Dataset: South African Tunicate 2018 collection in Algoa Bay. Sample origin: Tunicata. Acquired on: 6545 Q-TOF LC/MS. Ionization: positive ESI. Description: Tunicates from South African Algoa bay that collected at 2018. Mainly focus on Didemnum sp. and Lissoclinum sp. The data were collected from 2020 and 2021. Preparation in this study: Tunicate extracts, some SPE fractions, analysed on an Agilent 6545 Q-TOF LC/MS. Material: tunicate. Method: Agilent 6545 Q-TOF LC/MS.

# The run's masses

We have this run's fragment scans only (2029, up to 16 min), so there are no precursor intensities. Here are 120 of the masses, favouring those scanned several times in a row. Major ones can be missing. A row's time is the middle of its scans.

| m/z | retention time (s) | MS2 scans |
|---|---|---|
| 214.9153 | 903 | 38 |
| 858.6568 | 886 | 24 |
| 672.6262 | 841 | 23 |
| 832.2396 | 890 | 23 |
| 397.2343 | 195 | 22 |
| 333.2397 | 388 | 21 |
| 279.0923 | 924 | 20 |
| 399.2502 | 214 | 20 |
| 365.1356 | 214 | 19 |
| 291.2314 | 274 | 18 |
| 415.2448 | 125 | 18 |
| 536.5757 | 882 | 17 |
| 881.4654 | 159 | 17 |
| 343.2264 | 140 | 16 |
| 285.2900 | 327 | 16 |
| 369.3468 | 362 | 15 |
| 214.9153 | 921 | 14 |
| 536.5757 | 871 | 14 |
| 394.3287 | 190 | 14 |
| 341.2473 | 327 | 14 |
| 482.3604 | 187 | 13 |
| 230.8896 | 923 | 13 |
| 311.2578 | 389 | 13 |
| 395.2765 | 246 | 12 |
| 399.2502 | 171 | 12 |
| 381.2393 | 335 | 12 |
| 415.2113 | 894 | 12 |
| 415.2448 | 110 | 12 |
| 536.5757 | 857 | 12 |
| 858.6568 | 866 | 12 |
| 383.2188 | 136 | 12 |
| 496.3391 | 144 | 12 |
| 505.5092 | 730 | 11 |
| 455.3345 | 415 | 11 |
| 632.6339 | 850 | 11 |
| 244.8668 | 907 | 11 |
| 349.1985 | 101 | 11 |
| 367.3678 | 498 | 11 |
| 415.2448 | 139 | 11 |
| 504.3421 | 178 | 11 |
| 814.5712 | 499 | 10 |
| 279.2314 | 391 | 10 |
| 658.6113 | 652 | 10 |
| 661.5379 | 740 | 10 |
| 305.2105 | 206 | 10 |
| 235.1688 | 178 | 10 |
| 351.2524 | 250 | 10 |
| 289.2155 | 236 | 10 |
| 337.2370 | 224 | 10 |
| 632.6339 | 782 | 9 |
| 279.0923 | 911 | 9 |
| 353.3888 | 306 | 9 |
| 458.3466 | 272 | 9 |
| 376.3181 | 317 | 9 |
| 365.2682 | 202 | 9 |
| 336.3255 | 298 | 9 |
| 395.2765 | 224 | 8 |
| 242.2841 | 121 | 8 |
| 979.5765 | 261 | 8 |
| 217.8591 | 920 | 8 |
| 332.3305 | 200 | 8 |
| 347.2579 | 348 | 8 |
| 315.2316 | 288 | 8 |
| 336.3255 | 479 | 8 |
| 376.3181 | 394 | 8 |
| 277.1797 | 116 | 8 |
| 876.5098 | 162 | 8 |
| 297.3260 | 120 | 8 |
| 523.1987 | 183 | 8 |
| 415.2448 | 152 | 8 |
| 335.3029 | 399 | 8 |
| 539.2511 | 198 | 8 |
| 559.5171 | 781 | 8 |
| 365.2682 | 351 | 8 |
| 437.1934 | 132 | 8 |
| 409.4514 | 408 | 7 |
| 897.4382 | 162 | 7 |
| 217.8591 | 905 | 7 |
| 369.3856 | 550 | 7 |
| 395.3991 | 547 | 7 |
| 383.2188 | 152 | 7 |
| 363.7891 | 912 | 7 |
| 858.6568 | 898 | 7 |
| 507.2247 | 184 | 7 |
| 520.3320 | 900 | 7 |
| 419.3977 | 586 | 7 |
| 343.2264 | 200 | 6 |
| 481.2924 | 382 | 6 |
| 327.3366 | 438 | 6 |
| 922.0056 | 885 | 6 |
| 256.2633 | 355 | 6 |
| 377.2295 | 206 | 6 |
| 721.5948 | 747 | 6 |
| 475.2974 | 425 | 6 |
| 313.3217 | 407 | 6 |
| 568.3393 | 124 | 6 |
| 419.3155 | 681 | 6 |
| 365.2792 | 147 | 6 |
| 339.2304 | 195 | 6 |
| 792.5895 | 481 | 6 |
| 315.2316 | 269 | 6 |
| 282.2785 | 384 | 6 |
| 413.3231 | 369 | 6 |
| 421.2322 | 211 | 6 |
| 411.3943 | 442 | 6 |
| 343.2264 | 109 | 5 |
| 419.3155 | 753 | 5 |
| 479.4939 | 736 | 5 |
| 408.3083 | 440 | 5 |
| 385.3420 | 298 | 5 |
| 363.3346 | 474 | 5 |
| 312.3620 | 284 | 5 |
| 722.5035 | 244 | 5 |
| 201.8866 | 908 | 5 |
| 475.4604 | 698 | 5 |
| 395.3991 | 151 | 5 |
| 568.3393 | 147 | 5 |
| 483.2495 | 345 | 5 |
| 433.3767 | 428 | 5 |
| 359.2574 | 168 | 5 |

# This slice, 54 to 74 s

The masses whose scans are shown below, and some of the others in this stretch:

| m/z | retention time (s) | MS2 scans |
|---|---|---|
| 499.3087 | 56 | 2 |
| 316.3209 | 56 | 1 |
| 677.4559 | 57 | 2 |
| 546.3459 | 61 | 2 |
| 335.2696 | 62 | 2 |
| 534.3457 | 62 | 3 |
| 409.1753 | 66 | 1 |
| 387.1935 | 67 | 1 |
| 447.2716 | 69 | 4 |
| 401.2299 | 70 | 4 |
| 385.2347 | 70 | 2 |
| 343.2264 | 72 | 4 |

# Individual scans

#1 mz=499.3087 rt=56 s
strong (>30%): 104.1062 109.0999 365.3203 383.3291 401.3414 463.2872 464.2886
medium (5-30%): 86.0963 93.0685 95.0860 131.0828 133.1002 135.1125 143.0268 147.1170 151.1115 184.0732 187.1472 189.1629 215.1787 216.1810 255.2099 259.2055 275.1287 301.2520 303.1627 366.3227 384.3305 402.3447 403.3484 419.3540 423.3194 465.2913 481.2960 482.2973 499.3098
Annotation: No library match. Formula: undetermined. Losses from the precursor: H2O to 481.2960, 2 H2O to 463.2872. Small ions: 151.1115 C10H15O+, 147.1170 C11H15+, 133.1002 C10H13+, 109.0999 C8H13+, 104.1062 C5H14NO+, 95.0860 C7H11+, 86.0963 C5H12N+.

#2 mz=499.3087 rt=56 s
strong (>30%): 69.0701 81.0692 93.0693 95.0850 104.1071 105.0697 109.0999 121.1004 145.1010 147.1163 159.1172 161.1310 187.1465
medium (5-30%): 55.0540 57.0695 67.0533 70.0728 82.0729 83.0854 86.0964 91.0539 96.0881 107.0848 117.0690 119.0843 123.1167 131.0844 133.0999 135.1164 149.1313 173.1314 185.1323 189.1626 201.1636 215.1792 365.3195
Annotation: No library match. Formula: undetermined. Small ions: 173.1314 C13H17+, 161.1310 C12H17+, 149.1313 C11H17+, 147.1163 C11H15+, 145.1010 C11H13+, 135.1164 C10H15+, 133.0999 C10H13+, 131.0844 C10H11+, 123.1167 C9H15+, 121.1004 C9H13+, 119.0843 C9H11+, 117.0690 C9H9+, 109.0999 C8H13+, 107.0848 C8H11+, 105.0697 C8H9+, 104.1071 C5H14NO+, 95.0850 C7H11+, 93.0693 C7H9+, 91.0539 C7H7+, 86.0964 C5H12N+, 83.0854 C6H11+, 81.0692 C6H9+, 69.0701 C5H9+, 67.0533 C5H7+, 57.0695 C4H9+, 55.0540 C4H7+.

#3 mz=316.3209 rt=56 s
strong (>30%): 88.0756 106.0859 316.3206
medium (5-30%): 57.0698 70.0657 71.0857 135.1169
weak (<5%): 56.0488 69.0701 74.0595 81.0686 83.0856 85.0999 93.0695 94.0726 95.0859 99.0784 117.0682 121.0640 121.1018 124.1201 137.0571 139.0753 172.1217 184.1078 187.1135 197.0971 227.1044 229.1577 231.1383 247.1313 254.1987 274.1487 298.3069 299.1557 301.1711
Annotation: Composition C19H42NO2+; not identified further. Estimated probability 1.00.
Peak formulas, by exact mass: 316.3206 C19H42NO2+ precursor; 135.1169 C10H15+; 95.0859 C7H11+; 93.0695 C7H9+; 85.0999 C6H13+; 83.0856 C6H11+; 81.0686 C6H9+; 71.0857 C5H11+; 69.0701 C5H9+; 57.0698 C4H9+

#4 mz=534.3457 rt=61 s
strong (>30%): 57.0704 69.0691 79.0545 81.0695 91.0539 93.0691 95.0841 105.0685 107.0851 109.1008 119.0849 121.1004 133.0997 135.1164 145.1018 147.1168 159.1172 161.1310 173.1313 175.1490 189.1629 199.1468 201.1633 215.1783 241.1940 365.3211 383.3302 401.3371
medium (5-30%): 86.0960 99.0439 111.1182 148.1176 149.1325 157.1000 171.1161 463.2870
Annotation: Ion formula probably C27H52NO7S+. A better scan would help confirm this. Estimated probability 0.83.
Peak formulas, by exact mass: 463.2870 C27H43O4S+; 365.3211 C24H45S+; 241.1940 C18H25+; 215.1783 C16H23+; 201.1633 C15H21+; 199.1468 C15H19+; 189.1629 C14H21+; 173.1313 C13H17+; 171.1161 C13H15+; 161.1310 C12H17+; 157.1000 C12H13+; 149.1325 C11H17+; 147.1168 C11H15+; 135.1164 C10H15+; 121.1004 C9H13+; 119.0849 C9H11+; 109.1008 C8H13+; 107.0851 C8H11+; 105.0685 C8H9+; 99.0439 C5H7O2+; 93.0691 C7H9+; 91.0539 C7H7+; 81.0695 C6H9+; 79.0545 C6H7+; 69.0691 C5H9+; 57.0704 C4H9+

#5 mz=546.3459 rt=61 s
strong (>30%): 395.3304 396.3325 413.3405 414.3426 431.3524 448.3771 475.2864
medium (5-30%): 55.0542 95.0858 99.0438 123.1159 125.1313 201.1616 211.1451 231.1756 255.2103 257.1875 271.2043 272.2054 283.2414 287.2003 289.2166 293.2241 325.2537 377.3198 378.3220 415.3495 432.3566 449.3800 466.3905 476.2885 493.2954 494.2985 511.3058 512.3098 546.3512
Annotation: Composition C28H52NO7S+; not identified further.

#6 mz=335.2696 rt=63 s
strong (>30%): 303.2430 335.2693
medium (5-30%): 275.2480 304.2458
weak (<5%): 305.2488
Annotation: Composition C20H35N2O2+; not identified further. Estimated probability 0.99.
Peak formulas, by exact mass: 335.2693 C20H35N2O2+ precursor; 303.2430 C19H31N2O+; 275.2480 C18H31N2+

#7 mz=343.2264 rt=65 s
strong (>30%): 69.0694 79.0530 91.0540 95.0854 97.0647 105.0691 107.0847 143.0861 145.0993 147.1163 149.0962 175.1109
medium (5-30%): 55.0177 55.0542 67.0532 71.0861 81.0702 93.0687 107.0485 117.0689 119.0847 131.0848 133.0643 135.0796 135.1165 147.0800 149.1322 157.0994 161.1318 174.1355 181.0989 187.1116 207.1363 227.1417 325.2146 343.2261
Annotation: Composition C22H31O3+; not identified further. Estimated probability 0.99.
Peak formulas, by exact mass: 343.2261 C22H31O3+ precursor; 325.2146 C22H29O2+; 227.1417 C16H19O+; 207.1363 C13H19O2+; 187.1116 C13H15O+; 175.1109 C12H15O+; 161.1318 C12H17+; 149.1322 C11H17+; 149.0962 C10H13O+; 147.1163 C11H15+; 147.0800 C10H11O+; 135.1165 C10H15+; 135.0796 C9H11O+; 133.0643 C9H9O+; 131.0848 C10H11+; 119.0847 C9H11+; 117.0689 C9H9+; 107.0847 C8H11+; 107.0485 C7H7O+; 105.0691 C8H9+; 97.0647 C6H9O+; 95.0854 C7H11+; 93.0687 C7H9+; 91.0540 C7H7+; 81.0702 C6H9+; 79.0530 C6H7+; 71.0861 C5H11+; 69.0694 C5H9+; 67.0532 C5H7+; 55.0542 C4H7+; 55.0177 C3H3O+

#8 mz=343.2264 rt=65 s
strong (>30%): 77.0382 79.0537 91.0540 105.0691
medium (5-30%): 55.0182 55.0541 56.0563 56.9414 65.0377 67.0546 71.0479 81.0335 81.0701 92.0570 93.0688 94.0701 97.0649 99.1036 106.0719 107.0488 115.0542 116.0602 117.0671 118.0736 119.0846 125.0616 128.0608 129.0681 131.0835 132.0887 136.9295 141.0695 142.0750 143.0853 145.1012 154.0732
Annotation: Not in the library, but it fragments like Androst-4-ene-3, 6, 17-trione (CC12CCC3C(CC(=O)C4=CC(=O)CCC43C)C1CCC2=O) offset by +42.0470 = +C3H6. That gives C22H30O3 ([M+H]+). Treat the relationship as a lead only.
Peak formulas, by exact mass: 145.1012 C11H13+; 143.0853 C11H11+; 141.0695 C11H9+; 119.0846 C9H11+; 115.0542 C9H7+; 105.0691 C8H9+; 97.0649 C6H9O+; 93.0688 C7H9+; 91.0540 C7H7+; 81.0701 C6H9+; 79.0537 C6H7+; 77.0382 C6H5+; 67.0546 C5H7+; 65.0377 C5H5+

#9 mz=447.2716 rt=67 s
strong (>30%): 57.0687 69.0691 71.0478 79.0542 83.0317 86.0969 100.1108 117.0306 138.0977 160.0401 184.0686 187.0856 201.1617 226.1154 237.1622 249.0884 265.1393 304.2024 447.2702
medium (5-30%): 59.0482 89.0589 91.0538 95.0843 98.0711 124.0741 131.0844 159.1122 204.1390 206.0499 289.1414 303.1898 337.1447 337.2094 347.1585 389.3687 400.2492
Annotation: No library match. Formula: undetermined. Small ions: 131.0844 C10H11+, 100.1108 C6H14N+, 95.0843 C7H11+, 91.0538 C7H7+, 89.0589 C4H9O2+, 86.0969 C5H12N+, 79.0542 C6H7+, 69.0691 C5H9+, 59.0482 C3H7O+.

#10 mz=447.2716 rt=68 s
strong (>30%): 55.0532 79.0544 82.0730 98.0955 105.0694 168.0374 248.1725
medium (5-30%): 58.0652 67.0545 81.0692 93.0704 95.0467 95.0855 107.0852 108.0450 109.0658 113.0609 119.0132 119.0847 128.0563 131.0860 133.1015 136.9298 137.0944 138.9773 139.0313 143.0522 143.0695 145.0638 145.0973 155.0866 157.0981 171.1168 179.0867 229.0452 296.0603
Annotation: Likely formula C24H40O6 ([M+Na]+, ion C24H40NaO6+). Estimated probability 0.73.
Peak formulas, by exact mass: 171.1168 C13H15+; 145.0638 C10H9O+; 143.0695 C7H11O3+; 133.1015 C10H13+; 131.0860 C10H11+; 119.0847 C9H11+; 107.0852 C8H11+; 105.0694 C8H9+; 95.0855 C7H11+; 95.0467 C4H8NaO+; 93.0704 C7H9+; 81.0692 C6H9+; 79.0544 C6H7+; 67.0545 C5H7+; 55.0532 C4H7+

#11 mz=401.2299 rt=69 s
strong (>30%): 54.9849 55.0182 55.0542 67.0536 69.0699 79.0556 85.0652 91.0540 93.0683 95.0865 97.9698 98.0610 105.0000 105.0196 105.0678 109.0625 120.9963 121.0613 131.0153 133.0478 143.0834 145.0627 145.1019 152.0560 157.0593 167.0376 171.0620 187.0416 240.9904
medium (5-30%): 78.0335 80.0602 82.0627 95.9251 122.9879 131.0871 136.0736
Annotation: Likely formula C22H34O5 ([M+Na]+, ion C22H34NaO5+).

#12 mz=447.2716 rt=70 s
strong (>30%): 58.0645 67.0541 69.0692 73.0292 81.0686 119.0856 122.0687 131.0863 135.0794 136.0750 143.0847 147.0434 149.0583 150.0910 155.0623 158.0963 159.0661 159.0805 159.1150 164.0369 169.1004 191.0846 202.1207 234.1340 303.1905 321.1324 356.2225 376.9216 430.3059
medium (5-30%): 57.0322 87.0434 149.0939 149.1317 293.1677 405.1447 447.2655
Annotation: Ion formula probably C24H40NaO6+. A better scan would help confirm this.

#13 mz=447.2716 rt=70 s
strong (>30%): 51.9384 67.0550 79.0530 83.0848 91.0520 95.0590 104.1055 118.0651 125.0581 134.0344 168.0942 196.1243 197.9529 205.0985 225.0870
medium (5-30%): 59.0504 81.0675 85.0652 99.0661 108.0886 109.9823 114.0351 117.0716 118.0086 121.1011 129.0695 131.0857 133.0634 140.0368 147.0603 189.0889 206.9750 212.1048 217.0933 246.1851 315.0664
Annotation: Ion formula probably C24H40NaO6+.

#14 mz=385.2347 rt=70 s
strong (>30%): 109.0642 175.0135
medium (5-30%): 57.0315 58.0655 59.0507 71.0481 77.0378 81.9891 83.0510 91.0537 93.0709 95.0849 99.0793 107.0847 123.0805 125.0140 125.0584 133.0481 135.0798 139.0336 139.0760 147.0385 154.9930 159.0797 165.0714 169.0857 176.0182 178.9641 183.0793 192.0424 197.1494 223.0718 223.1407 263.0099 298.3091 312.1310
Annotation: Ion formula probably C22H34NaO4+.

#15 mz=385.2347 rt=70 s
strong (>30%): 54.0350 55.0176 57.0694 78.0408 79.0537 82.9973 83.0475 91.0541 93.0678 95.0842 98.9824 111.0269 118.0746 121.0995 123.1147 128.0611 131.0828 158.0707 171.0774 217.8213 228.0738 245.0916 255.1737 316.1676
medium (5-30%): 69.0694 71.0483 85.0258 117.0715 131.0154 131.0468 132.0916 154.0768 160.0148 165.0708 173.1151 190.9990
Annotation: Ion formula probably C22H34NaO4+. Estimated probability 0.80.
Peak formulas, by exact mass: 255.1737 C18H23O+; 228.0738 C12H13NaO3+•; 171.0774 C10H12NaO+; 154.0768 C12H10+•; 131.0468 C7H8NaO+; 128.0611 C10H8+•; 95.0842 C7H11+; 91.0541 C7H7+; 85.0258 C2H6NaO2+; 79.0537 C6H7+; 71.0483 C4H7O+; 69.0694 C5H9+; 57.0694 C4H9+; 55.0176 C3H3O+

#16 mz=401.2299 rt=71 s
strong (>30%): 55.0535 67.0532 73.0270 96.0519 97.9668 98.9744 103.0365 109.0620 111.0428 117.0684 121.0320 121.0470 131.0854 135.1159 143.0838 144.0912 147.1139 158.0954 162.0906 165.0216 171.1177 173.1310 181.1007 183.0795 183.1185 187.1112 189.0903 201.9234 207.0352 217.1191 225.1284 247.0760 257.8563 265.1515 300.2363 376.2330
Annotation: Ion formula probably C22H34NaO5+.

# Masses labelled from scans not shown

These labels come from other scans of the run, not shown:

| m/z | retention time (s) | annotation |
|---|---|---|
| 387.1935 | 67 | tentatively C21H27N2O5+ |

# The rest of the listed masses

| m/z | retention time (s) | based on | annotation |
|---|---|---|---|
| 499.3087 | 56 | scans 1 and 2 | unknown |
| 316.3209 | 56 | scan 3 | C19H42NO2+ |
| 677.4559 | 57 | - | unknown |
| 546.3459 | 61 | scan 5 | probably C28H52NO7S+ |
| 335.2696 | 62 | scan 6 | C20H35N2O2+ |
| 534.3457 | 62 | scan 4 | tentatively C27H52NO7S+ |
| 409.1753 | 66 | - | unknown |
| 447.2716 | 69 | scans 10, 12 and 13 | probably C24H40O6 [M+Na]+ |
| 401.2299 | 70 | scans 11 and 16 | probably C22H34O5 [M+Na]+ |
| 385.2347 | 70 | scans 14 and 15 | tentatively C22H34NaO4+ |
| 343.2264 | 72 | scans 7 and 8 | probably C22H30O3 [M+H]+ |